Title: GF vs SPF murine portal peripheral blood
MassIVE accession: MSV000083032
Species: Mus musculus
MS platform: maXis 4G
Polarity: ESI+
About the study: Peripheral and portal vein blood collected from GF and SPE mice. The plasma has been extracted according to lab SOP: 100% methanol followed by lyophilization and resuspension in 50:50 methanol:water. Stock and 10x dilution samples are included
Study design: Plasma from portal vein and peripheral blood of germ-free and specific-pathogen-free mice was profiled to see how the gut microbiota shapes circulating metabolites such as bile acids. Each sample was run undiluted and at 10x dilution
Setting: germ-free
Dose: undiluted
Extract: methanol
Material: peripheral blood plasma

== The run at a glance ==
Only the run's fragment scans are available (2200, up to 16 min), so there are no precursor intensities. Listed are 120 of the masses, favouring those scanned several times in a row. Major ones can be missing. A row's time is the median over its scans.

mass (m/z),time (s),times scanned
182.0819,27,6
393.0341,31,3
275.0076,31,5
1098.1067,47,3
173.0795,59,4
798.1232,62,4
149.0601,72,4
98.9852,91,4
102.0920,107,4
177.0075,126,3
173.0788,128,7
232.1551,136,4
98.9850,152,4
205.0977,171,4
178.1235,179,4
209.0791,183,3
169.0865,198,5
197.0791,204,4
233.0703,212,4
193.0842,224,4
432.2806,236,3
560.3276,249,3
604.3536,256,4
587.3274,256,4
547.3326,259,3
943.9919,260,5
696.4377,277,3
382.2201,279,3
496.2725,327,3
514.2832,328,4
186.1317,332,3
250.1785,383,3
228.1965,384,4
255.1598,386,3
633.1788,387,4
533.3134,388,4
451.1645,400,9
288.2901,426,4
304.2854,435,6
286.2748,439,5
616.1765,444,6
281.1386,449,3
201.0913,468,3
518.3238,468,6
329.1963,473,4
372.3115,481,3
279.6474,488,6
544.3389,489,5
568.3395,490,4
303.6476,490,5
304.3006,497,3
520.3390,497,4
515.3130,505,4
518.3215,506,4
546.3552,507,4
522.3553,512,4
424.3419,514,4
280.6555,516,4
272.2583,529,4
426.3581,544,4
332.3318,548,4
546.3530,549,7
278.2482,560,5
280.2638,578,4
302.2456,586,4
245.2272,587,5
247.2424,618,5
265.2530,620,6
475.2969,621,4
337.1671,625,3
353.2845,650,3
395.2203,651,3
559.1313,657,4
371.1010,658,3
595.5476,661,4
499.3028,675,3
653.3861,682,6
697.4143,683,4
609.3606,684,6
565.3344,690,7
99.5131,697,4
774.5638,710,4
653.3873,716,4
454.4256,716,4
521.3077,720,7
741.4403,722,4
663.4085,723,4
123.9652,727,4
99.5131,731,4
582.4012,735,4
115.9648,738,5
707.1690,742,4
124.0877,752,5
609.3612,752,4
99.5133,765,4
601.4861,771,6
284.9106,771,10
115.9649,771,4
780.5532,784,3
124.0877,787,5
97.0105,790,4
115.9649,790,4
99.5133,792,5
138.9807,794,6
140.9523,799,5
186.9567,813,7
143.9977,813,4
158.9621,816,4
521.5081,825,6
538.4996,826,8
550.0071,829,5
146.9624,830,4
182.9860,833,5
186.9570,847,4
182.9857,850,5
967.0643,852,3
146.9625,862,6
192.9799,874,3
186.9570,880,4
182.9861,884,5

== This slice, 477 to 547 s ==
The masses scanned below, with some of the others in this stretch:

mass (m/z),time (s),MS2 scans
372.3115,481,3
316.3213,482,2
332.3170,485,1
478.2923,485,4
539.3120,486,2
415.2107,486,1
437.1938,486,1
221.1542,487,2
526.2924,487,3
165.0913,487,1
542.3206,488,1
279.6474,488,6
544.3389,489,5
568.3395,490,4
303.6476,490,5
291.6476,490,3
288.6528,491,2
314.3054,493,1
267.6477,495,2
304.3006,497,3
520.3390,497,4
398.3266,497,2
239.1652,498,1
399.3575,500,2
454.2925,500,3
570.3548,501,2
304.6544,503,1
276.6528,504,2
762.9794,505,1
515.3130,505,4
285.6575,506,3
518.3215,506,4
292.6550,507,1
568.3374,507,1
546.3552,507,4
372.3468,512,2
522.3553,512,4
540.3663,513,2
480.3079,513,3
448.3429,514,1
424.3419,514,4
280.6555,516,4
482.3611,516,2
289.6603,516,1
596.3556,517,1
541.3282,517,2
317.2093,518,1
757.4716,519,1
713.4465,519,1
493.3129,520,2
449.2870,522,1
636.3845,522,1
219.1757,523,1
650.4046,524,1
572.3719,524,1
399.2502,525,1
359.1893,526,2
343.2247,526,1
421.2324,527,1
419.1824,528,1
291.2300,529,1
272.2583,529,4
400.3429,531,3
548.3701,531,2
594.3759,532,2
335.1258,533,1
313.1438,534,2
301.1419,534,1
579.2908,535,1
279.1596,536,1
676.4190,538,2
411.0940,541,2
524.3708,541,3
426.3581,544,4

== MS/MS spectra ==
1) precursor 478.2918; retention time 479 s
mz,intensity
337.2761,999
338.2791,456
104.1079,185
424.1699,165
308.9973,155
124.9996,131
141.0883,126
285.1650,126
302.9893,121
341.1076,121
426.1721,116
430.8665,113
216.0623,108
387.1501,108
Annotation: Best ion formula, uncertain: C23H45NO7P+.

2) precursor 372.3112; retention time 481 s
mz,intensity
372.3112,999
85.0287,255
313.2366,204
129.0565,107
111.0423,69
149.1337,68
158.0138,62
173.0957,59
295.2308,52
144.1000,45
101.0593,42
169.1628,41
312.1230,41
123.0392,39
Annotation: Best ion formula, uncertain: C21H42NO4+.

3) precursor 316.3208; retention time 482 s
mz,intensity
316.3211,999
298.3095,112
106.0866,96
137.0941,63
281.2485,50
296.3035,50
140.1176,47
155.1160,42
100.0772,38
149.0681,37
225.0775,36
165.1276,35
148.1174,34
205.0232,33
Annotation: Best ion formula, uncertain: C19H42NO2+.

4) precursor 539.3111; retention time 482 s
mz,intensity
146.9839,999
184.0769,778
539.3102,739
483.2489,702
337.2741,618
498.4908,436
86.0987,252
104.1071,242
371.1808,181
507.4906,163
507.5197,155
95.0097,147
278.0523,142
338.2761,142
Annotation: Mass differences fit C4H8 to 483.2489. By mass alone: 104.1071 C5H14NO+. Often a marker: 104.1071 (choline); isomers are possible.

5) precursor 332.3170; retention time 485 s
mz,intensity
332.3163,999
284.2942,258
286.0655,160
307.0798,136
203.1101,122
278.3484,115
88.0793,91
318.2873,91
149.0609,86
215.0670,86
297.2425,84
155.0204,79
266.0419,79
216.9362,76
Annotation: Best ion formula, uncertain: C19H42NO3+. A better scan would help confirm this.

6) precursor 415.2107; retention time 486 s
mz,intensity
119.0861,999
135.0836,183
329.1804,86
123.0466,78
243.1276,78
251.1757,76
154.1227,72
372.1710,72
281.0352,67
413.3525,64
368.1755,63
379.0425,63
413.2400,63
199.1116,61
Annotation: Best ion formula, uncertain: C24H31O6+. A better scan would help confirm this.
Assigned peaks:
199.1116 = C14H15O+
119.0861 = C9H11+

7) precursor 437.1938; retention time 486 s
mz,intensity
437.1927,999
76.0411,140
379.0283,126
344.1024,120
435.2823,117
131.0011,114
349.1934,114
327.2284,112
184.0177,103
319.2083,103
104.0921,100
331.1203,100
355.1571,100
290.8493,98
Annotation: Best ion formula, uncertain: C24H30NaO6+.

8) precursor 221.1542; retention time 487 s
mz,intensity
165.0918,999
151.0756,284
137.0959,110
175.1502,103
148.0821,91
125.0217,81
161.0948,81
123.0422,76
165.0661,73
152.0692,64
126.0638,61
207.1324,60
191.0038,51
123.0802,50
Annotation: C14H21O2+; most likely C14H20O2 as [M+H]+. No structure assigned.
Candidates for C14H20O2 [M+H]+, with the chance of each:
2,2,5,7,8-Pentamethyl-6-chromanol, Cc1c(C)c2c(c(C)c1O)CCC(C)(C)O2: 0.11
CC(C)(C)C1=CC(=O)C(C(C)(C)C)=CC1=O: 0.11
6-methoxy-2,2,7,8-tetramethyl-3,4-dihydrochromene, COc1cc2c(c(C)c1C)OC(C)(C)CC2: 0.04
other: 0.74
Assigned peaks:
165.0918 = C10H13O2+ loss of C4H8
151.0756 = C9H11O2+ loss of C5H10
137.0959 = C9H13O+ loss of C5H8O
123.0802 = C8H11O+ loss of C6H10O

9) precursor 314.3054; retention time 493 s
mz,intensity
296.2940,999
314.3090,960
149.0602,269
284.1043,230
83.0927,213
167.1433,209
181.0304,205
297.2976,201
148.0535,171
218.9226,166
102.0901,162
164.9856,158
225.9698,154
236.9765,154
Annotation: Best ion formula, uncertain: C19H40NO2+. Much of the strong signal is not assigned to this ion.

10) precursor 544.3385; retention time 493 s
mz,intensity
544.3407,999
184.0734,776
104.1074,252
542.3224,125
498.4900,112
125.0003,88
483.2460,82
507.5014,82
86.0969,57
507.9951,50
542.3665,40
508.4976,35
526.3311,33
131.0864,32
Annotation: LPC 20:4, C28H50NO7P, [M+H]+; lysophosphatidylcholine by its class-specific fragments.
Assigned peaks:
544.3407 = precursor
526.3311 = C28H49NO6P+ loss of H2O
184.0734 = C5H15NO4P+
131.0864 = C10H11+
125.0003 = C2H6O4P+
104.1074 = C5H14NO+
86.0969 = C5H12N+

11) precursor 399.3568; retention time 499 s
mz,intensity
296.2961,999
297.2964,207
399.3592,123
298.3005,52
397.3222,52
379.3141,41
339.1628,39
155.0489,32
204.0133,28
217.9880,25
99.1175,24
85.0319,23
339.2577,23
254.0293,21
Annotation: C23H47N2O3+; most likely C23H46N2O3 as [M+H]+. No structure assigned. A better scan would help confirm this.
Candidates for C23H46N2O3 [M+H]+, with the chance of each:
pendecamaine, CCCCCCCCCCCCCCCC(=O)NCCC[N+](C)(C)CC(=O)[O-]: 0.38
other: 0.62
Assigned peaks:
399.3592 = precursor
296.2961 = C19H38NO+ loss of C4H9NO2

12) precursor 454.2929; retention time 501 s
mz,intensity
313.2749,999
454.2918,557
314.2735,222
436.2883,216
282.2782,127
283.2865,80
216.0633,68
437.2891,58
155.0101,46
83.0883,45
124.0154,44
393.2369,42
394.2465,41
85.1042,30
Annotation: Lipid: LPE 16:0 (C21H44NO7P, [M+H]+). Branching and the place of the chain on the backbone are not determined.
Assigned peaks:
454.2918 = precursor
313.2749 = C19H37O3+ loss of C2H8NO4P
216.0633 = C5H15NO6P+

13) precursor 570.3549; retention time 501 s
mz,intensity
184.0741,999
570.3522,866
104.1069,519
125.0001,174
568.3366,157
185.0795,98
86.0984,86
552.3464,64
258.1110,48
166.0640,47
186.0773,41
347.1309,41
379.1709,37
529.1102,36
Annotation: Fragments are those of a lysophosphatidylcholine. Mass fits LPC 22:5, C30H52NO7P, as [M+H]+.
Assigned peaks:
570.3522 = precursor
552.3464 = C30H51NO6P+ loss of H2O
258.1110 = C8H21NO6P+
184.0741 = C5H15NO4P+
166.0640 = C5H13NO3P+
125.0001 = C2H6O4P+
104.1069 = C5H14NO+

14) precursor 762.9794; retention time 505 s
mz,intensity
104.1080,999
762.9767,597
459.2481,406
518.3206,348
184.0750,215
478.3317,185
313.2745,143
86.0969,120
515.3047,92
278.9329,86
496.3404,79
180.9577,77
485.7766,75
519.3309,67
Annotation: By mass alone: 104.1080 C5H14NO+, 86.0969 C5H12N+. Often a marker: 104.1080 (choline); isomers are possible.

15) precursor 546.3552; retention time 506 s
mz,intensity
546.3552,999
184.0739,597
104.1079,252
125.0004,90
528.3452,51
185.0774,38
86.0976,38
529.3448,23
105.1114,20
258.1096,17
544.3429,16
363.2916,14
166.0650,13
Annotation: Level 3: LPC 20:3 | C28H52NO7P | [M+H]+.
Assigned peaks:
546.3552 = precursor
528.3452 = C28H51NO6P+ loss of H2O
184.0739 = C5H15NO4P+
125.0004 = C2H6O4P+
104.1079 = C5H14NO+
86.0976 = C5H12N+

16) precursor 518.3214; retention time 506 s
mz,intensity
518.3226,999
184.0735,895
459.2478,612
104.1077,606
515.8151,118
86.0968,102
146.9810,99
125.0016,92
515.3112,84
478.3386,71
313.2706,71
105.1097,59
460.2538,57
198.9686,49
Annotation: Composition C24H50NNaO7P+; not identified further. Class: Glycerophospholipids.
Assigned peaks:
518.3226 = precursor
104.1077 = C5H14NO+
86.0968 = C5H12N+

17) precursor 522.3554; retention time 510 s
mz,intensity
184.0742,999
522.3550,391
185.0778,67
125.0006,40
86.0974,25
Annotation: Composition C26H53NO7P+; not identified further. Class: Glycerophospholipids.
Assigned peaks:
522.3550 = precursor
184.0742 = C5H15NO4P+

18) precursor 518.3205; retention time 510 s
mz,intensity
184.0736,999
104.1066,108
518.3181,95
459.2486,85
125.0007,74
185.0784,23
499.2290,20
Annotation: Composition C24H50NNaO7P+; not identified further.
Assigned peaks:
459.2486 = C21H41NaO7P+ loss of C3H9N
104.1066 = C5H14NO+

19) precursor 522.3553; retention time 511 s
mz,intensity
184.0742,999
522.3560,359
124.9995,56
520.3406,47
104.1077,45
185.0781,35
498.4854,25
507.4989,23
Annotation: Fragments are those of a lysophosphatidylcholine. Mass fits LPC 18:1, C26H52NO7P, as [M+H]+.
Assigned peaks:
522.3560 = precursor
184.0742 = C5H15NO4P+
124.9995 = C2H6O4P+
104.1077 = C5H14NO+

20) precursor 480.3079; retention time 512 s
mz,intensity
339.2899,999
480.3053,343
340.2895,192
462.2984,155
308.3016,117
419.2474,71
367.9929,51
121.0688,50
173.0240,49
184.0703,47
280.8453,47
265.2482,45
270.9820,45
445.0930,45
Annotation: Level 3: LPE 18:1 | C23H46NO7P | [M+H]+.
Assigned peaks:
480.3053 = precursor
462.2984 = C23H45NO6P+ loss of H2O
339.2899 = C21H39O3+ loss of C2H8NO4P

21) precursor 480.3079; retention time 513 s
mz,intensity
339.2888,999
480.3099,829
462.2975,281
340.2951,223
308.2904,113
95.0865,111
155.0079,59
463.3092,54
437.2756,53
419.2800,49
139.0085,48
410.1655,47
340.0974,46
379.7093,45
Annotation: LPE 18:1, C23H46NO7P, [M+H]+; lysophosphatidylethanolamine by its class-specific fragments. The chain is known only by its carbons and double bonds.
Assigned peaks:
480.3099 = precursor
95.0865 = C7H11+

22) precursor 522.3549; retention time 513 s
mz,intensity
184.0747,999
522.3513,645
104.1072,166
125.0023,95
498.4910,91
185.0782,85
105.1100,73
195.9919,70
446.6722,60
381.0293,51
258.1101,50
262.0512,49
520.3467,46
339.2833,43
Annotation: Fragments are those of a lysophosphatidylcholine. Mass fits LPC 18:1, C26H52NO7P, as [M+H]+.
Assigned peaks:
258.1101 = C8H21NO6P+
184.0747 = C5H15NO4P+
104.1072 = C5H14NO+

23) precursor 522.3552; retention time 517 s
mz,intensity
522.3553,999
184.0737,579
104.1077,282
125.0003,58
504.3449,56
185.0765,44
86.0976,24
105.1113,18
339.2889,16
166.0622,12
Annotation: Lipid: LPC 18:1 (C26H52NO7P, [M+H]+).
Assigned peaks:
522.3553 = precursor
504.3449 = C26H51NO6P+ loss of H2O
184.0737 = C5H15NO4P+
125.0003 = C2H6O4P+
104.1077 = C5H14NO+
86.0976 = C5H12N+

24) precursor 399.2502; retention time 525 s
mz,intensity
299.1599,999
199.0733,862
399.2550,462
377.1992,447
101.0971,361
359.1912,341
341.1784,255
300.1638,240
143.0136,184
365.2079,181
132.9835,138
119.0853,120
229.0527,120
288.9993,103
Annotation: Best ion formula, uncertain: C18H40O7P+.

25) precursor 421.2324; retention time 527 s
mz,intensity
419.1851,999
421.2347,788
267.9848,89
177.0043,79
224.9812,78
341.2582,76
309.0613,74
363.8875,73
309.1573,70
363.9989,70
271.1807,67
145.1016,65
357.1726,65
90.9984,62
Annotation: Best ion formula, uncertain: C18H39NaO7P+. A better scan would help confirm this.

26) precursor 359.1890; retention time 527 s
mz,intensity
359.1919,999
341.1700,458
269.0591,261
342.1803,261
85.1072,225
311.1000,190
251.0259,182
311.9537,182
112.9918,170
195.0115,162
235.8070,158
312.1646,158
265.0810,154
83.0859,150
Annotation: By mass alone: 83.0859 C6H11+.

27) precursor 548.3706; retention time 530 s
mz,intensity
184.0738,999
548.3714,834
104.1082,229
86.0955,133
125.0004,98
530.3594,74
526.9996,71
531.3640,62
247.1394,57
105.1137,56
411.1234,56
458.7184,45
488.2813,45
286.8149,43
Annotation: Lipid: LPC 20:2 (C28H54NO7P, [M+H]+).
Assigned peaks:
548.3714 = precursor
184.0738 = C5H15NO4P+
125.0004 = C2H6O4P+
104.1082 = C5H14NO+

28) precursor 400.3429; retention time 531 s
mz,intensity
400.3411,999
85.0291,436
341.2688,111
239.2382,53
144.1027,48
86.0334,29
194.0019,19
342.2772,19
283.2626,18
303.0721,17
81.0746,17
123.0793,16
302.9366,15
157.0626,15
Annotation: Level 3: CAR 16:0 | C23H45NO4 | [M+H]+.
Assigned peaks:
400.3411 = precursor
341.2688 = C20H37O4+ loss of C3H9N
239.2382 = C16H31O+ loss of C7H15NO3
144.1027 = C7H14NO2+
85.0291 = C4H5O2+

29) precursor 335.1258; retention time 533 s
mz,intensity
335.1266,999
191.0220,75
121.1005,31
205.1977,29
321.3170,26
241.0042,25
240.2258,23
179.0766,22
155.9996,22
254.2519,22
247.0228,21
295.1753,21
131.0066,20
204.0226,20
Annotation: No confident match or formula.

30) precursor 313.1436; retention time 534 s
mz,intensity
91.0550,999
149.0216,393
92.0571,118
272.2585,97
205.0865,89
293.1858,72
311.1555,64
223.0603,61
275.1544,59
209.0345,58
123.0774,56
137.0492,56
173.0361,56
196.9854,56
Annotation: [M+H]+ of C19H20O4; a weak lead is Benzyl butyl phthalate, CCCCOC(=O)c1ccccc1C(=O)OCc1ccccc1 or something close to it. Class: Benzene and substituted derivatives.
Assigned peaks:
205.0865 = C12H13O3+ loss of C7H8O
91.0550 = C7H7+

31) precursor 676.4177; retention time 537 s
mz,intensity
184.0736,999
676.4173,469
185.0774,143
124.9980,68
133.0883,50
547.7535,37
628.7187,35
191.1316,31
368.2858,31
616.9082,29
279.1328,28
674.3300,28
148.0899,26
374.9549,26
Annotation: Tentatively the lipid PC 26:3;O2 (C34H62NO10P, [M+H]+).
Assigned peaks:
676.4173 = precursor
184.0736 = C5H15NO4P+

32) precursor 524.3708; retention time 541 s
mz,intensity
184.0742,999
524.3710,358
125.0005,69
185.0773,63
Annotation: Composition C26H55NO7P+; not identified further. Class: Glycerophospholipids.
Assigned peaks:
524.3710 = precursor
184.0742 = C5H15NO4P+
125.0005 = C2H6O4P+

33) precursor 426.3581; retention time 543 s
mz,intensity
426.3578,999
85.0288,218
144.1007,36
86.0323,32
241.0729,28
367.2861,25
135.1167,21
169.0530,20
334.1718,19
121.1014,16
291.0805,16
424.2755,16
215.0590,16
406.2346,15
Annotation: Composition C25H48NO4+; not identified further. Class: Fatty Acyls.
Assigned peaks:
426.3578 = precursor
367.2861 = C22H39O4+ loss of C3H9N
135.1167 = C10H15+
121.1014 = C9H13+
85.0288 = C4H5O2+

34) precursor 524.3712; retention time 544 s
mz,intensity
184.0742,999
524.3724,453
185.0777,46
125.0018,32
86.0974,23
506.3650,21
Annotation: Composition C26H55NO7P+; not identified further. Class: Glycerophospholipids.
Assigned peaks:
524.3724 = precursor
184.0742 = C5H15NO4P+

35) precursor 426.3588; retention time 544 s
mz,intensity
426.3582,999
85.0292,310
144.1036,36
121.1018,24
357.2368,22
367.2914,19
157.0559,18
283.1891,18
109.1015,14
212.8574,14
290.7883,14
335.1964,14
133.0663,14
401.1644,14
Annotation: Composition C25H48NO4+; not identified further. Class: Fatty Acyls.
Assigned peaks:
426.3582 = precursor
144.1036 = C7H14NO2+
133.0663 = C9H9O+
121.1018 = C9H13+
109.1015 = C8H13+
85.0292 = C4H5O2+

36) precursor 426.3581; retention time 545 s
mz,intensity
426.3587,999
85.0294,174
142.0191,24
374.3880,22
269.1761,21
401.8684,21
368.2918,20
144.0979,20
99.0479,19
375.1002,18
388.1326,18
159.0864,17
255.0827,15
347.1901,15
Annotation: Composition C25H48NO4+; not identified further. Class: Fatty Acyls.
Assigned peaks:
426.3587 = precursor
269.1761 = C15H25O4+ loss of C10H23N
85.0294 = C4H5O2+

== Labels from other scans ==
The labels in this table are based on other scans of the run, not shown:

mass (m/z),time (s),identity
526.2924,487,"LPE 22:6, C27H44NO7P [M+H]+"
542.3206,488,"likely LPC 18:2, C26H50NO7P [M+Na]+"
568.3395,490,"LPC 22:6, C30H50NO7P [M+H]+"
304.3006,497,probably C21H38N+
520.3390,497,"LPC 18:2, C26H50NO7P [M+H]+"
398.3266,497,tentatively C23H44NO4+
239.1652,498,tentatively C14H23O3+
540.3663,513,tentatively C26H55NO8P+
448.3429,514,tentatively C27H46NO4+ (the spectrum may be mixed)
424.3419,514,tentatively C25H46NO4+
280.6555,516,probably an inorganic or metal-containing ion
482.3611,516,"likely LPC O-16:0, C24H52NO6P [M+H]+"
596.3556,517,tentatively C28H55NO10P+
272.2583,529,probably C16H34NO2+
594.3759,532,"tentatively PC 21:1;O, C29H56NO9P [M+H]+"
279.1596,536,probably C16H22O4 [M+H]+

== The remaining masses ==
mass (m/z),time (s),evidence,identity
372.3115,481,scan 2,tentatively C21H42NO4+
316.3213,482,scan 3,tentatively C19H42NO2+
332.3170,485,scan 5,tentatively C19H42NO3+
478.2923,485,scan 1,tentatively C23H45NO7P+
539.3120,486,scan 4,no label
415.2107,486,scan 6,tentatively C24H31O6+
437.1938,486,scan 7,tentatively C24H30NaO6+
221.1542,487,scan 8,probably C14H20O2 [M+H]+
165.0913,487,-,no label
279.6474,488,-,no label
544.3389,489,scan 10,"LPC 20:4, C28H50NO7P [M+H]+"
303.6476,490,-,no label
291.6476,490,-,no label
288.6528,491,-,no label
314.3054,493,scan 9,tentatively C19H40NO2+ (the spectrum may be mixed)
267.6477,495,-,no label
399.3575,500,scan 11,probably C23H46N2O3 [M+H]+
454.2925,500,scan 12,"LPE 16:0, C21H44NO7P [M+H]+"
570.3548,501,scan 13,"LPC 22:5, C30H52NO7P [M+H]+"
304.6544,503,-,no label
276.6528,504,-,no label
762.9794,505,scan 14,no label
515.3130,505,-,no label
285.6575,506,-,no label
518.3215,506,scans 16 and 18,C24H50NNaO7P+
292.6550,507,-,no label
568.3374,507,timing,probably [M+Na]+ of the molecule that gives 546.3552 (LPC 20:3)
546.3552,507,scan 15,"LPC 20:3, C28H52NO7P [M+H]+"
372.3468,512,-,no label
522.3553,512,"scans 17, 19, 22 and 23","LPC 18:1, C26H52NO7P [M+H]+"
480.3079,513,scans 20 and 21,"LPE 18:1, C23H46NO7P [M+H]+"
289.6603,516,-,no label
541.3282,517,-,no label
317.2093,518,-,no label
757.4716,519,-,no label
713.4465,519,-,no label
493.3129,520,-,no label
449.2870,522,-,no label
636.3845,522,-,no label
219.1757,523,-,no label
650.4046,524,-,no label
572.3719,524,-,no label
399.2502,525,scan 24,tentatively C18H40O7P+
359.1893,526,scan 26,no label
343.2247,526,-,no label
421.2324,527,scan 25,tentatively C18H39NaO7P+
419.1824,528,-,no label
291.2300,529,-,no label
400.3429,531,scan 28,"CAR 16:0, C23H45NO4 [M+H]+"
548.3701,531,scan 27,"LPC 20:2, C28H54NO7P [M+H]+"
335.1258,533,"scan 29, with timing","probably [M+Na]+ of the molecule that gives 313.1438 (tentatively Benzyl butyl phthalate or an isomer), usually a lab contaminant"
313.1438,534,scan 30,"tentatively Benzyl butyl phthalate or an isomer, C19H20O4 [M+H]+, usually a lab contaminant"
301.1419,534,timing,probably [M+Na]+ of the molecule that gives 279.1596 (C16H22O4)
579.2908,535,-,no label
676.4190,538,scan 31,"tentatively PC 26:3;O2, C34H62NO10P [M+H]+"
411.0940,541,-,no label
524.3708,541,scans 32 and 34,C26H55NO7P+
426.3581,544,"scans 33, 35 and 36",C25H48NO4+

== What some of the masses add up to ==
- At 507 s, 2 masses probably come from one molecule, LPC 20:3 (C28H52NO7P): 546.3552 [M+H]+ and 568.3374 [M+Na]+.
- At 534 s, 2 masses probably come from one molecule, tentatively Benzyl butyl phthalate or an isomer (C19H20O4), usually a lab contaminant: 313.1438 [M+H]+ and 335.1258 [M+Na]+.
- At 536 s, 2 masses probably come from one molecule, C16H22O4: 279.1596 [M+H]+ and 301.1419 [M+Na]+.